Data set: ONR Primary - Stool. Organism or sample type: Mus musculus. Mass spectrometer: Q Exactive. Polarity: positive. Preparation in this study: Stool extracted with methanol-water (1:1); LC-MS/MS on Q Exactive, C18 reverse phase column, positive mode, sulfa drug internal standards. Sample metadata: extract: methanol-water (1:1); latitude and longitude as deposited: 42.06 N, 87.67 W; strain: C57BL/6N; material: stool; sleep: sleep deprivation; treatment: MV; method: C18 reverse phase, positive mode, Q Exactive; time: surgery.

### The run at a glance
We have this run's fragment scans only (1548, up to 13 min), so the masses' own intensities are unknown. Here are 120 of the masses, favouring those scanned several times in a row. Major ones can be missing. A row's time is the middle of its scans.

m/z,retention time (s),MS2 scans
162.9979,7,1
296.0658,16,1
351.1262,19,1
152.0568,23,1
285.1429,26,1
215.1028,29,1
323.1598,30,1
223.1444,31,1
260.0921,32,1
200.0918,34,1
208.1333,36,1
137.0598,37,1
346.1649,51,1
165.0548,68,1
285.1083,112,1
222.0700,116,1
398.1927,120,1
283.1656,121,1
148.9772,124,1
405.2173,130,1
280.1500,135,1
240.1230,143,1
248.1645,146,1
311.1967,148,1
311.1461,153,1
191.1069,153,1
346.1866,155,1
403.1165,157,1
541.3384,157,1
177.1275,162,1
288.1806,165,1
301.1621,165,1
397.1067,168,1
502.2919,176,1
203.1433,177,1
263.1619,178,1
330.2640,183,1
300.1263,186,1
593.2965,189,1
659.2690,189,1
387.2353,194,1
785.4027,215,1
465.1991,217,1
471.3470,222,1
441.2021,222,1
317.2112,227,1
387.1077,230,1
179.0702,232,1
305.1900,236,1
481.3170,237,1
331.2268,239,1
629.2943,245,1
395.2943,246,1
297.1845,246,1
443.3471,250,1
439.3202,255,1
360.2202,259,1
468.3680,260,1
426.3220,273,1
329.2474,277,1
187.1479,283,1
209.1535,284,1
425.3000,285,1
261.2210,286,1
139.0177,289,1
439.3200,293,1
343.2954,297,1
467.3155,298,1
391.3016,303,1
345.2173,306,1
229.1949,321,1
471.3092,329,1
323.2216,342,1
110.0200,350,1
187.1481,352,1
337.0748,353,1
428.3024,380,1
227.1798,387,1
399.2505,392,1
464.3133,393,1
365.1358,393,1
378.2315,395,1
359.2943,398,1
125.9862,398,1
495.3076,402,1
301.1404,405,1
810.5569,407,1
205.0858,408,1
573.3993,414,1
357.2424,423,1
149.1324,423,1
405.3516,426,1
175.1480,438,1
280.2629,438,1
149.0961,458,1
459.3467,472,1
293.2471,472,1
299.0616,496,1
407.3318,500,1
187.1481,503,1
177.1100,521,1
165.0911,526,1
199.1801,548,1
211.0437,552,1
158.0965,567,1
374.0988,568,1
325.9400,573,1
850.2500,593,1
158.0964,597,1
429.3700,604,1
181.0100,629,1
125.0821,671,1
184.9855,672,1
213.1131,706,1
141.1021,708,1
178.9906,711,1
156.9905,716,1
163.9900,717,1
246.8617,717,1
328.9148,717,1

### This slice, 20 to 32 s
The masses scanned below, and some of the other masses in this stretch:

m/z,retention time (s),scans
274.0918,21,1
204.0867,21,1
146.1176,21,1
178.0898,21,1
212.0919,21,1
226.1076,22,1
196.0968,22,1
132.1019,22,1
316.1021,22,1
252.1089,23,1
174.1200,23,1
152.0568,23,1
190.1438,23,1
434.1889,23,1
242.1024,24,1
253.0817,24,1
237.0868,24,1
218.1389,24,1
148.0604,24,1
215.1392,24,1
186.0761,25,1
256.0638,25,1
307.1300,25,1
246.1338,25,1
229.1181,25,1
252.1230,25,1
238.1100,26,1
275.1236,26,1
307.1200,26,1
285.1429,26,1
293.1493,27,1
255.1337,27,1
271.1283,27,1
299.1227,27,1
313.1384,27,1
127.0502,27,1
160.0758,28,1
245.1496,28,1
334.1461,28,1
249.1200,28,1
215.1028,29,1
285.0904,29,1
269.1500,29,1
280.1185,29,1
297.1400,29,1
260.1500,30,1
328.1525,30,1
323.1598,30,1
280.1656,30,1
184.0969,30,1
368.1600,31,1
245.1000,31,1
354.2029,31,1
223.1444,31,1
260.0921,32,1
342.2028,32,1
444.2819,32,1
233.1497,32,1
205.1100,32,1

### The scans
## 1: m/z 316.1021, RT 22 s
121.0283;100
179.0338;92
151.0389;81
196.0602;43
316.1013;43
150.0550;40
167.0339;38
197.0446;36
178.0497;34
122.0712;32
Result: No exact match. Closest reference: N-acetylneuraminate, CC(=O)NC1C(O)CC(O)(C(=O)O)OC1C(O)C(O)CO ([M+H-2H2O]+ 274.0921), shifted by +42.0106 (+C2H2O). That gives C13H18NO8+. The scaffold is a hypothesis.
Annotated peaks:
- 121.0283 = C7H5O2+ (loss of C6H13NO6)
- 150.0550 = C8H8NO2+ (loss of C5H10O6)
- 151.0389 = C8H7O3+ (loss of C5H11NO5)
- 167.0339 = C8H7O4+ (loss of C5H11NO4)
- 178.0497 = C9H8NO3+ (loss of C4H10O5)
- 179.0338 = C9H7O4+ (loss of C4H11NO4)
- 196.0602 = C9H10NO4+ (loss of C4H8O4)
- 197.0446 = C9H9O5+ (loss of C4H9NO3)
- 316.1013 = C13H18NO8+ precursor

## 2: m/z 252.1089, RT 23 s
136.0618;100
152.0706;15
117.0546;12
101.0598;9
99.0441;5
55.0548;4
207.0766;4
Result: Tentative: Deoxyadenosine (C10H13N5O3, [M+H]+), Nc1ncnc2c1ncn2C1CC(O)C(CO)O1, or a close isomer.
Annotated peaks:
- 99.0441 = C5H7O2+ (loss of C5H7N5O)
- 117.0546 = C5H9O3+ (loss of C5H5N5)
- 136.0618 = C5H6N5+ (loss of C5H8O3)

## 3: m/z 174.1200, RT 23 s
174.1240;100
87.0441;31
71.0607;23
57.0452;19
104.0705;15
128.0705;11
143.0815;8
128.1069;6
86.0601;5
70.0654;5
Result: Not annotated.

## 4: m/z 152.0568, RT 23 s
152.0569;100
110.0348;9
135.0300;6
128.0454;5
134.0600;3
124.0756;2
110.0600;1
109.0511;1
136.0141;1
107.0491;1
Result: Composition C5H6N5O+; not identified further. Class: Imidazopyrimidines.
Annotated peaks:
- 109.0511 = C4H5N4+ (loss of HNCO)
- 110.0348 = C4H4N3O+ (loss of CH2N2)
- 135.0300 = C5H3N4O+ (loss of NH3)
- 152.0569 = C5H6N5O+ precursor

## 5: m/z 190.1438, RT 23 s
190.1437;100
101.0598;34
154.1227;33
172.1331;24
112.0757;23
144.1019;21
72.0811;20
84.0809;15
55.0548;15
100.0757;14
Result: C9H20NO3+; most likely C9H19NO3 as [M+H]+. No structure assigned.
Annotated peaks:
- 55.0548 = C4H7+ (loss of C5H13NO3)
- 72.0811 = C4H10N+ (loss of C5H10O3)
- 84.0809 = C5H10N+ (loss of C4H10O3)
- 100.0757 = C5H10NO+ (loss of C4H10O2)
- 101.0598 = C5H9O2+ (loss of C4H11NO)
- 112.0757 = C6H10NO+
- 144.1019 = C7H14NO2+ (loss of C2H6O)
- 154.1227 = C9H16NO+ (loss of 2 H2O)
- 172.1331 = C9H18NO2+ (loss of H2O)
- 190.1437 = C9H20NO3+ precursor
Ranked candidates for C9H19NO3 [M+H]+:
- 0.08 CC(O)C(C)NCCCCC(=O)O (in silico)
- 0.07 5-(4-hydroxybutylamino)pentanoic acid, O=C(O)CCCCNCCCCO
- 0.85 not listed

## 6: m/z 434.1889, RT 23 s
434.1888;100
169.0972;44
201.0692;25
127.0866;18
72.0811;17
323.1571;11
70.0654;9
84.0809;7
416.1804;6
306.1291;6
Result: C17H32N5O4S2+; most likely C17H31N5O4S2 as [M+H]+. No structure assigned.
Annotated peaks:
- 70.0654 = C4H8N+
- 72.0811 = C4H10N+
- 84.0809 = C5H10N+
- 127.0866 = C6H11N2O+
- 169.0972 = C8H13N2O2+
- 306.1291 = C12H24N3O2S2+ (loss of C5H8N2O2)
- 323.1571 = C12H27N4O2S2+ (loss of C5H5NO2)
- 416.1804 = C17H30N5O3S2+ (loss of H2O)
- 434.1888 = C17H32N5O4S2+ precursor

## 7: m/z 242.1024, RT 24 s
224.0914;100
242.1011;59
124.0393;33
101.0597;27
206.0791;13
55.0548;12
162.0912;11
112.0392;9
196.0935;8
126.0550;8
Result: C11H16NO5+; most likely C11H15NO5 as [M+H]+. No structure assigned.
Annotated peaks:
- 55.0548 = C4H7+ (loss of C7H9NO5)
- 101.0597 = C5H9O2+ (loss of C6H7NO3)
- 112.0392 = C5H6NO2+ (loss of C6H10O3)
- 124.0393 = C6H6NO2+ (loss of C5H10O3)
- 126.0550 = C6H8NO2+ (loss of C5H8O3)
- 162.0912 = C10H12NO+ (loss of CH4O4)
- 224.0914 = C11H14NO4+ (loss of H2O)
- 242.1011 = C11H16NO5+ precursor

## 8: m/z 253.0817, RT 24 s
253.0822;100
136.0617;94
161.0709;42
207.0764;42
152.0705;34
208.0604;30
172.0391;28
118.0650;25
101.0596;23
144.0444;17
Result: C11H13N2O5+; most likely C11H12N2O5 as [M+H]+. No structure assigned.
Annotated peaks:
- 101.0596 = C5H9O2+ (loss of C6H4N2O3)
- 118.0650 = C8H8N+ (loss of C3H5NO5)
- 144.0444 = C9H6NO+ (loss of C2H7NO4)
- 152.0705 = C8H10NO2+ (loss of C3H3NO3)
- 161.0709 = C9H9N2O+ (loss of C2H4O4)
- 172.0391 = C10H6NO2+
- 207.0764 = C10H11N2O3+ (loss of CH2O2)
- 208.0604 = C10H10NO4+ (loss of CH3NO)
- 253.0822 = C11H13N2O5+ precursor
Ranked candidates for C11H12N2O5 [M+H]+:
- 0.10 2-[(2-aminobenzoyl)amino]butanedioic acid, Nc1ccccc1C(=O)NC(CC(=O)O)C(=O)O
- 0.90 not listed

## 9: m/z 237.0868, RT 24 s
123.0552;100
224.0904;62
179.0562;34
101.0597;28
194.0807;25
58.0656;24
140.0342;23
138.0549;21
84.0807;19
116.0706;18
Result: Tentative composition C11H13N2O4+.
Annotated peaks:
- 58.0656 = C3H8N+ (loss of C8H5NO4)
- 84.0807 = C5H10N+ (loss of C6H3NO4)
- 101.0597 = C5H9O2+ (loss of C6H4N2O2)
- 116.0706 = C5H10NO2+ (loss of C6H3NO2)
- 123.0552 = C6H7N2O+ (loss of C5H6O3)
- 138.0549 = C7H8NO2+ (loss of C4H5NO2)
- 140.0342 = C6H6NO3+ (loss of C5H7NO)
- 194.0807 = C10H12NO3+ (loss of HNCO)

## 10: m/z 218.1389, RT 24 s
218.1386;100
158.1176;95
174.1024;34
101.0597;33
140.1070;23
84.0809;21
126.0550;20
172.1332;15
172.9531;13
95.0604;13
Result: Composition C10H20NO4+; not identified further.
Annotated peaks:
- 84.0809 = C5H10N+ (loss of C5H10O4)
- 101.0597 = C5H9O2+ (loss of C5H11NO2)
- 140.1070 = C8H14NO+ (loss of C2H6O3)
- 158.1176 = C8H16NO2+ (loss of C2H4O2)
- 172.1332 = C9H18NO2+ (loss of CH2O2)
- 218.1386 = C10H20NO4+ precursor

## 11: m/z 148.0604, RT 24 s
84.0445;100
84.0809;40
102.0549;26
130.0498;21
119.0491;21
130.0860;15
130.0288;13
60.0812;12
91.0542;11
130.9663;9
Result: Best structure, with high confidence: glutamic acid, NC(CCC(=O)O)C(=O)O (C5H9NO4, [M+H]+).
Annotated peaks:
- 60.0812 = C3H10N+ (loss of C2O4)
- 84.0445 = C4H6NO+ (loss of CH2O2 + H2O)
- 102.0549 = C4H8NO2+ (loss of CH2O2)
- 130.0498 = C5H8NO3+ (loss of H2O)
Ranked candidates for C5H9NO4 [M+H]+:
- 0.91 glutamic acid, NC(CCC(=O)O)C(=O)O
- 0.09 not listed

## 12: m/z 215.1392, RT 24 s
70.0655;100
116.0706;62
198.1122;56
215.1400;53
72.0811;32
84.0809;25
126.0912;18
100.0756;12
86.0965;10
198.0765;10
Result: C10H19N2O3+; most likely C10H18N2O3 as [M+H]+. No structure assigned.
Annotated peaks:
- 70.0655 = C4H8N+ (loss of C6H11NO3)
- 72.0811 = C4H10N+ (loss of C6H9NO3)
- 84.0809 = C5H10N+ (loss of C5H9NO3)
- 86.0965 = C5H12N+ (loss of C5H7NO3)
- 100.0756 = C5H10NO+ (loss of C5H9NO2)
- 116.0706 = C5H10NO2+ (loss of C5H9NO)
- 126.0912 = C7H12NO+ (loss of C3H7NO2)
- 198.1122 = C10H16NO3+ (loss of NH3)
- 215.1400 = C10H19N2O3+ precursor
Ranked candidates for C10H18N2O3 [M+H]+:
- 0.19 1-(5-aminopentanoyl)pyrrolidine-2-carboxylic acid, NCCCCC(=O)N1CCCC1C(=O)O (in silico)
- 0.81 not listed

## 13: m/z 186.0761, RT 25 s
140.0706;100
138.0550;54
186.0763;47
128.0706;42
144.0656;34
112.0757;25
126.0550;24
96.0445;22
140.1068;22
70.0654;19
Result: Composition C8H12NO4+; not identified further.
Annotated peaks:
- 70.0654 = C4H8N+ (loss of C4H4O4)
- 96.0445 = C5H6NO+ (loss of C3H6O3)
- 112.0757 = C6H10NO+ (loss of C2H2O3)
- 126.0550 = C6H8NO2+ (loss of C2H4O2)
- 128.0706 = C6H10NO2+ (loss of C2H2O2)
- 138.0550 = C7H8NO2+ (loss of CH4O2)
- 140.0706 = C7H10NO2+ (loss of CH2O2)
- 144.0656 = C6H10NO3+ (loss of C2H2O)
- 186.0763 = C8H12NO4+ precursor

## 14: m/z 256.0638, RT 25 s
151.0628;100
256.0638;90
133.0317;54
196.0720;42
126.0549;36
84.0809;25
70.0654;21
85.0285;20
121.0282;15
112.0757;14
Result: By mass alone: 126.0549 C6H8NO2+, 112.0757 C6H10NO+, 85.0285 C4H5O2+, 84.0809 C5H10N+, 70.0654 C4H8N+.

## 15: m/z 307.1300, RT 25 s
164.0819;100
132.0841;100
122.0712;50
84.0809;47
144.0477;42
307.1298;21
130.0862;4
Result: By mass alone: 122.0712 C6H8N3+, 84.0809 C5H10N+.

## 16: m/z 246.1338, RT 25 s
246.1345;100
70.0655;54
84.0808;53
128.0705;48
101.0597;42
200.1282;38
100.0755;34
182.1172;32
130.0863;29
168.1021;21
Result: Composition C11H20NO5+; not identified further.
Annotated peaks:
- 70.0655 = C4H8N+ (loss of C7H12O5)
- 84.0808 = C5H10N+ (loss of C6H10O5)
- 100.0755 = C5H10NO+ (loss of C6H10O4)
- 101.0597 = C5H9O2+ (loss of C6H11NO3)
- 128.0705 = C6H10NO2+ (loss of C5H10O3)
- 130.0863 = C6H12NO2+ (loss of C5H8O3)
- 168.1021 = C9H14NO2+ (loss of C2H6O3)
- 182.1172 = C10H16NO2+ (loss of CH2O2 + H2O)
- 200.1282 = C10H18NO3+ (loss of CH2O2)
- 246.1345 = C11H20NO5+ precursor

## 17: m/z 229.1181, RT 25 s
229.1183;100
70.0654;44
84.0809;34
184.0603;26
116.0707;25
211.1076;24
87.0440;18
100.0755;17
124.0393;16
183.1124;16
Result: Composition C10H17N2O4+; not identified further. Class: Carboxylic acids and derivatives.
Annotated peaks:
- 70.0654 = C4H8N+ (loss of C6H9NO4)
- 84.0809 = C5H10N+ (loss of C5H7NO4)
- 87.0440 = C4H7O2+ (loss of C6H10N2O2)
- 100.0755 = C5H10NO+ (loss of C5H7NO3)
- 116.0707 = C5H10NO2+ (loss of C5H7NO2)
- 124.0393 = C6H6NO2+ (loss of C4H11NO2)
- 183.1124 = C9H15N2O2+ (loss of CH2O2)
- 184.0603 = C8H10NO4+ (loss of C2H7N)
- 211.1076 = C10H15N2O3+ (loss of H2O)
- 229.1183 = C10H17N2O4+ precursor
Ranked candidates for C10H16N2O4 [M+H]+:
- 0.16 Hydroxyprolyl-Proline, O=C(O)C1CCCN1C(=O)C1CC(O)CN1
- 0.84 not listed

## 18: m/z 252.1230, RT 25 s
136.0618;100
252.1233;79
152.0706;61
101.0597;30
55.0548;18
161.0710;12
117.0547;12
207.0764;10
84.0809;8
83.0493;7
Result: Composition C13H18NO4+; not identified further.
Annotated peaks:
- 55.0548 = C4H7+ (loss of C9H11NO4)
- 83.0493 = C5H7O+ (loss of C8H11NO3)
- 84.0809 = C5H10N+ (loss of C8H8O4)
- 101.0597 = C5H9O2+ (loss of C8H9NO2)
- 117.0547 = C5H9O3+ (loss of C8H9NO)
- 152.0706 = C8H10NO2+ (loss of C5H8O2)
- 252.1233 = C13H18NO4+ precursor

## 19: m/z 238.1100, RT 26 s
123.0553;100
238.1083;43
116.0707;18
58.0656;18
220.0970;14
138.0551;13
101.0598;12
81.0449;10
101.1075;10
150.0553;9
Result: Tentative composition C9H20NO4S+. This scan alone may not settle the call.

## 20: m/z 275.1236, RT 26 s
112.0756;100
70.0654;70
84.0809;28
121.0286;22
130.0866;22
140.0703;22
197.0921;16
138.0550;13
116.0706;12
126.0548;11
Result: C11H19N2O6+; most likely C11H18N2O6 as [M+H]+. No structure assigned.
Annotated peaks:
- 70.0654 = C4H8N+
- 84.0809 = C5H10N+ (loss of C6H9NO6)
- 112.0756 = C6H10NO+ (loss of C5H9NO5)
- 116.0706 = C5H10NO2+ (loss of C6H9NO4)
- 121.0286 = C7H5O2+
- 126.0548 = C6H8NO2+ (loss of C5H11NO4)
- 130.0866 = C6H12NO2+ (loss of C5H7NO4)
- 138.0550 = C7H8NO2+ (loss of C4H11NO4)
- 140.0703 = C7H10NO2+ (loss of C4H9NO4)
- 197.0921 = C9H13N2O3+ (loss of C2H6O3)
Ranked candidates for C11H18N2O6 [M+H]+:
- 0.09 CC(=O)NCCCC(NC(=O)CCC(=O)O)C(=O)O (in silico)
- 0.06 CC(=O)NC(CCCNC(=O)CCC(=O)O)C(=O)O (in silico)
- 0.85 not listed

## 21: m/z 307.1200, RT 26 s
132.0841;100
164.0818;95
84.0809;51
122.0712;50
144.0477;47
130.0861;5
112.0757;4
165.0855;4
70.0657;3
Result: By mass alone: 122.0712 C6H8N3+, 84.0809 C5H10N+.

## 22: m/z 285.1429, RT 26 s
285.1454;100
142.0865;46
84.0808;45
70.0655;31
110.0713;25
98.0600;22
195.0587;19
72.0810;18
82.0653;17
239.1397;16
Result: Tentative composition C13H21N2O5+.
Annotated peaks:
- 70.0655 = C4H8N+
- 72.0810 = C4H10N+
- 82.0653 = C5H8N+
- 84.0808 = C5H10N+
- 98.0600 = C5H8NO+ (loss of C8H13NO4)
- 142.0865 = C7H12NO2+ (loss of C6H9NO3)
- 239.1397 = C12H19N2O3+ (loss of CH2O2)
- 285.1454 = C13H21N2O5+ precursor

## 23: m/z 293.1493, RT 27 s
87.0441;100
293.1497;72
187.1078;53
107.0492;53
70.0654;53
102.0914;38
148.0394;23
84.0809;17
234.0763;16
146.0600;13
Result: Composition C15H21N2O4+; not identified further. This scan alone may not settle the call.
Annotated peaks:
- 70.0654 = C4H8N+
- 84.0809 = C5H10N+
- 87.0441 = C4H7O2+
- 102.0914 = C5H12NO+ (loss of C10H9NO3)
- 107.0492 = C7H7O+ (loss of C8H14N2O3)
- 146.0600 = C9H8NO+ (loss of C6H13NO3)
- 148.0394 = C8H6NO2+ (loss of C7H15NO2)
- 187.1078 = C8H15N2O3+ (loss of C7H6O)
- 234.0763 = C12H12NO4+ (loss of C3H9N)
- 293.1497 = C15H21N2O4+ precursor

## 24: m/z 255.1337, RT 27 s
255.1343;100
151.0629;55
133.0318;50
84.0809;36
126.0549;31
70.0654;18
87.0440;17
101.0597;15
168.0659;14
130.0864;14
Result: C12H19N2O4+; most likely C12H18N2O4 as [M+H]+. No structure assigned.
Annotated peaks:
- 70.0654 = C4H8N+ (loss of C8H11NO4)
- 84.0809 = C5H10N+ (loss of C7H9NO4)
- 87.0440 = C4H7O2+ (loss of C8H12N2O2)
- 101.0597 = C5H9O2+ (loss of C7H10N2O2)
- 126.0549 = C6H8NO2+ (loss of C6H11NO2)
- 130.0864 = C6H12NO2+ (loss of C6H7NO2)
- 151.0629 = C8H9NO2+•
- 168.0659 = C8H10NO3+ (loss of C4H9NO)
- 255.1343 = C12H19N2O4+ precursor
Ranked candidates for C12H18N2O4 [M+H]+:
- 0.17 Pyridosine, Cc1cc(=O)c(O)cn1CCCCC(N)C(=O)O
- 0.07 Furosine, NC(CCCCNCC(=O)c1ccco1)C(=O)O
- 0.04 Cc1c(O)c(=O)ccn1CCCCC(N)C(=O)O
- 0.72 not listed

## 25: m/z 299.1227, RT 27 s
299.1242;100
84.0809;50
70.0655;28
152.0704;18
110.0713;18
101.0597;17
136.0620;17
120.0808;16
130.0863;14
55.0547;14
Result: By mass alone: 136.0620 C5H6N5+, 130.0863 C6H12NO2+, 120.0808 C8H10N+, 110.0713 C5H8N3+, 101.0597 C5H9O2+, 84.0809 C5H10N+, 70.0655 C4H8N+, 55.0547 C4H7+.

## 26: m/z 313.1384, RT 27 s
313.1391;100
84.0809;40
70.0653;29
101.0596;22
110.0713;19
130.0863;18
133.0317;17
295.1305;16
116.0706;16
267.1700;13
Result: Tentative composition C14H21N2O6+.
Annotated peaks:
- 70.0653 = C4H8N+
- 84.0809 = C5H10N+
- 101.0596 = C5H9O2+
- 116.0706 = C5H10NO2+ (loss of C9H11NO4)
- 130.0863 = C6H12NO2+ (loss of C8H9NO4)
- 313.1391 = C14H21N2O6+ precursor
Ranked candidates for C14H20N2O6 [M+H]+:
- 0.12 O=C(O)CCC(=O)N1CCCC1C(=O)N1CCCC1C(=O)O (in silico)
- 0.88 not listed

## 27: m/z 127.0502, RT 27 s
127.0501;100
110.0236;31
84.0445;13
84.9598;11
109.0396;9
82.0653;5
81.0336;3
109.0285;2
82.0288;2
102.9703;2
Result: Likely Thymine, Cc1cnc(O)nc1O (C5H6N2O2, [M+H]+).
Annotated peaks:
- 82.0288 = C4H4NO+ (loss of CH3NO)
- 84.0445 = C4H6NO+ (loss of HNCO)
- 109.0396 = C5H5N2O+ (loss of H2O)
- 110.0236 = C5H4NO2+ (loss of NH3)
- 127.0501 = C5H7N2O2+ precursor
Ranked candidates for C5H6N2O2 [M+H]+:
- 0.85 Thymine, Cc1cnc(O)nc1O
- 0.15 not listed

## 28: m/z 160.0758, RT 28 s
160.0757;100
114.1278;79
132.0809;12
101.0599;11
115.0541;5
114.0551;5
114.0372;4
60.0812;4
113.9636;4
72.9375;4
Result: Tentative composition C10H10NO+.

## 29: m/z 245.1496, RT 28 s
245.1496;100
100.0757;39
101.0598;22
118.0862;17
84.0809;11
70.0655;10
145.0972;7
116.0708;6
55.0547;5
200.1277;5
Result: Composition C11H21N2O4+; not identified further.
Annotated peaks:
- 55.0547 = C4H7+ (loss of C7H14N2O4)
- 70.0655 = C4H8N+ (loss of C7H13NO4)
- 84.0809 = C5H10N+ (loss of C6H11NO4)
- 100.0757 = C5H10NO+ (loss of C6H11NO3)
- 101.0598 = C5H9O2+ (loss of C6H12N2O2)
- 116.0708 = C5H10NO2+ (loss of C6H11NO2)
- 118.0862 = C5H12NO2+ (loss of C6H9NO2)
- 145.0972 = C6H13N2O2+ (loss of C5H8O2)
- 200.1277 = C10H18NO3+ (loss of CH3NO)
- 245.1496 = C11H21N2O4+ precursor

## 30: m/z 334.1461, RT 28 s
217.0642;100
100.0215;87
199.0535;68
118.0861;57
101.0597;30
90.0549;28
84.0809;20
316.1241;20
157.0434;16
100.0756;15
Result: By mass alone: 118.0861 C5H12NO2+, 101.0597 C5H9O2+, 100.0756 C5H10NO+, 90.0549 C3H8NO2+, 84.0809 C5H10N+.

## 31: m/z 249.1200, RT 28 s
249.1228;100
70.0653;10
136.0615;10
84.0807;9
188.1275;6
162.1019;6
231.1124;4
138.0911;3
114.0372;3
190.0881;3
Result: By mass alone: 84.0807 C5H10N+, 70.0653 C4H8N+.

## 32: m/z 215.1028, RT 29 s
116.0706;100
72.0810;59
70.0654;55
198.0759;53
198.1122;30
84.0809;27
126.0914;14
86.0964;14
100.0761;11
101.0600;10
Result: C9H15N2O4+; most likely C9H14N2O4 as [M+H]+. No structure assigned.
Annotated peaks:
- 70.0654 = C4H8N+ (loss of C5H7NO4)
- 72.0810 = C4H10N+ (loss of C5H5NO4)
- 84.0809 = C5H10N+ (loss of C4H5NO4)
- 86.0964 = C5H12N+ (loss of C4H3NO4)
- 100.0761 = C5H10NO+ (loss of C4H5NO3)
- 101.0600 = C5H9O2+ (loss of C4H6N2O2)
- 116.0706 = C5H10NO2+ (loss of C4H5NO2)
- 126.0914 = C7H12NO+ (loss of C2H3NO3)
- 198.0759 = C9H12NO4+ (loss of NH3)
Ranked candidates for C9H14N2O4 [M+H]+:
- 0.18 NC(=O)CCC(=O)N1CCCC1C(=O)O (in silico)
- 0.82 not listed

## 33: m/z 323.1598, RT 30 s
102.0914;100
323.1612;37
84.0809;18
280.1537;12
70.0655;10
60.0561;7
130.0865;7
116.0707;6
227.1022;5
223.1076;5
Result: Best formula C16H22N2O5 as [M+H]+; not identified further.
Annotated peaks:
- 70.0655 = C4H8N+
- 84.0809 = C5H10N+
- 102.0914 = C5H12NO+
- 116.0707 = C5H10NO2+
- 130.0865 = C6H12NO2+ (loss of C10H11NO3)
- 223.1076 = C11H15N2O3+ (loss of C5H8O2)
- 227.1022 = C10H15N2O4+ (loss of C6H8O)
- 280.1537 = C15H22NO4+ (loss of HNCO)
- 323.1612 = C16H23N2O5+ precursor

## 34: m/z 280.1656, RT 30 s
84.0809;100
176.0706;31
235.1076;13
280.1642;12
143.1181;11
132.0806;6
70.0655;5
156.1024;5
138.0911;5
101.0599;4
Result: Composition C14H22N3O3+; not identified further.
Annotated peaks:
- 70.0655 = C4H8N+
- 84.0809 = C5H10N+ (loss of C9H12N2O3)
- 132.0806 = C9H10N+ (loss of C5H12N2O3)
- 138.0911 = C8H12NO+ (loss of C6H10N2O2)
- 143.1181 = C7H15N2O+ (loss of C7H7NO2)
- 156.1024 = C8H14NO2+ (loss of C6H8N2O)
- 176.0706 = C10H10NO2+ (loss of C4H12N2O)
- 235.1076 = C12H15N2O3+ (loss of C2H7N)
- 280.1642 = C14H22N3O3+ precursor

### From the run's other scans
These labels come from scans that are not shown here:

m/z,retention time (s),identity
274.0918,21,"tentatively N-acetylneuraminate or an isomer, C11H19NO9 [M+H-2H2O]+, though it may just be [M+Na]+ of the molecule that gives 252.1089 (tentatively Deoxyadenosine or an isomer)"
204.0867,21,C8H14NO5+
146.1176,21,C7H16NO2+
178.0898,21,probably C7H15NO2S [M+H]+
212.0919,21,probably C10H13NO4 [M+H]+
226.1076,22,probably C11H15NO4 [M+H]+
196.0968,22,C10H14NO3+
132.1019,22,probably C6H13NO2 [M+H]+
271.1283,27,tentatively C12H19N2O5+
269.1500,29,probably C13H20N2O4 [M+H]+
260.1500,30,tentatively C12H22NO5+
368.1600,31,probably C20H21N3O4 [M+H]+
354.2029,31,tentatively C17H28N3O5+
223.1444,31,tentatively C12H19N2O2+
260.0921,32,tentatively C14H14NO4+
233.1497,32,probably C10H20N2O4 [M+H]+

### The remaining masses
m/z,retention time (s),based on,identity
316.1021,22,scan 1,C13H18NO8+
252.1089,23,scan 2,"tentatively Deoxyadenosine or an isomer, C10H13N5O3 [M+H]+"
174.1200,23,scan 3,unlabelled
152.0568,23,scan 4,C5H6N5O+
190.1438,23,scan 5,probably C9H19NO3 [M+H]+
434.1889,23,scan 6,probably C17H31N5O4S2 [M+H]+
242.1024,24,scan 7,probably C11H15NO5 [M+H]+
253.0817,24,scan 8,probably C11H12N2O5 [M+H]+
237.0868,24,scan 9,tentatively C11H13N2O4+
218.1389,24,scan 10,C10H20NO4+
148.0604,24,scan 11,"glutamic acid, C5H9NO4 [M+H]+"
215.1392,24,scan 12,probably C10H18N2O3 [M+H]+
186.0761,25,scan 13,C8H12NO4+
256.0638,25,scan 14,unlabelled
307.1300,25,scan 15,unlabelled
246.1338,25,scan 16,C11H20NO5+
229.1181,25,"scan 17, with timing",probably [M+NH4]+ of the molecule that gives 212.0919 (C10H13NO4)
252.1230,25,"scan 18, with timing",probably [M+H-NH3]+ of the molecule that gives 269.1500 (C13H20N2O4)
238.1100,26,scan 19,tentatively C9H20NO4S+
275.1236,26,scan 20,probably C11H18N2O6 [M+H]+
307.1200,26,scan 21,unlabelled
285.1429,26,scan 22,tentatively C13H21N2O5+
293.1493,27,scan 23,probably C15H21N2O4+
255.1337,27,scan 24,probably C12H18N2O4 [M+H]+
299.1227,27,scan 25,unlabelled
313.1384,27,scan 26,tentatively C14H21N2O6+
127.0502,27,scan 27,"likely Thymine, C5H6N2O2 [M+H]+"
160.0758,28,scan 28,tentatively C10H10NO+
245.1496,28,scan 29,C11H21N2O4+
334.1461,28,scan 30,unlabelled
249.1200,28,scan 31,unlabelled
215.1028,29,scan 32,probably C9H14N2O4 [M+H]+
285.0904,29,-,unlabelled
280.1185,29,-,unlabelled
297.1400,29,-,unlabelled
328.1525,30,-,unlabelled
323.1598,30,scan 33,probably C16H22N2O5 [M+H]+
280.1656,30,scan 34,C14H22N3O3+
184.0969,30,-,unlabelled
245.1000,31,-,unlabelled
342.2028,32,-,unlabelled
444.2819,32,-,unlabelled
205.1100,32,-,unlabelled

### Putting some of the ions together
- At 21 s, 2 masses probably come from one molecule, C10H13NO4: 212.0919 [M+H]+ and 229.1181 [M+NH4]+.
- At 29 s, 2 masses probably come from one molecule, C13H20N2O4: 269.1500 [M+H]+ and 252.1230 [M+H-NH3]+.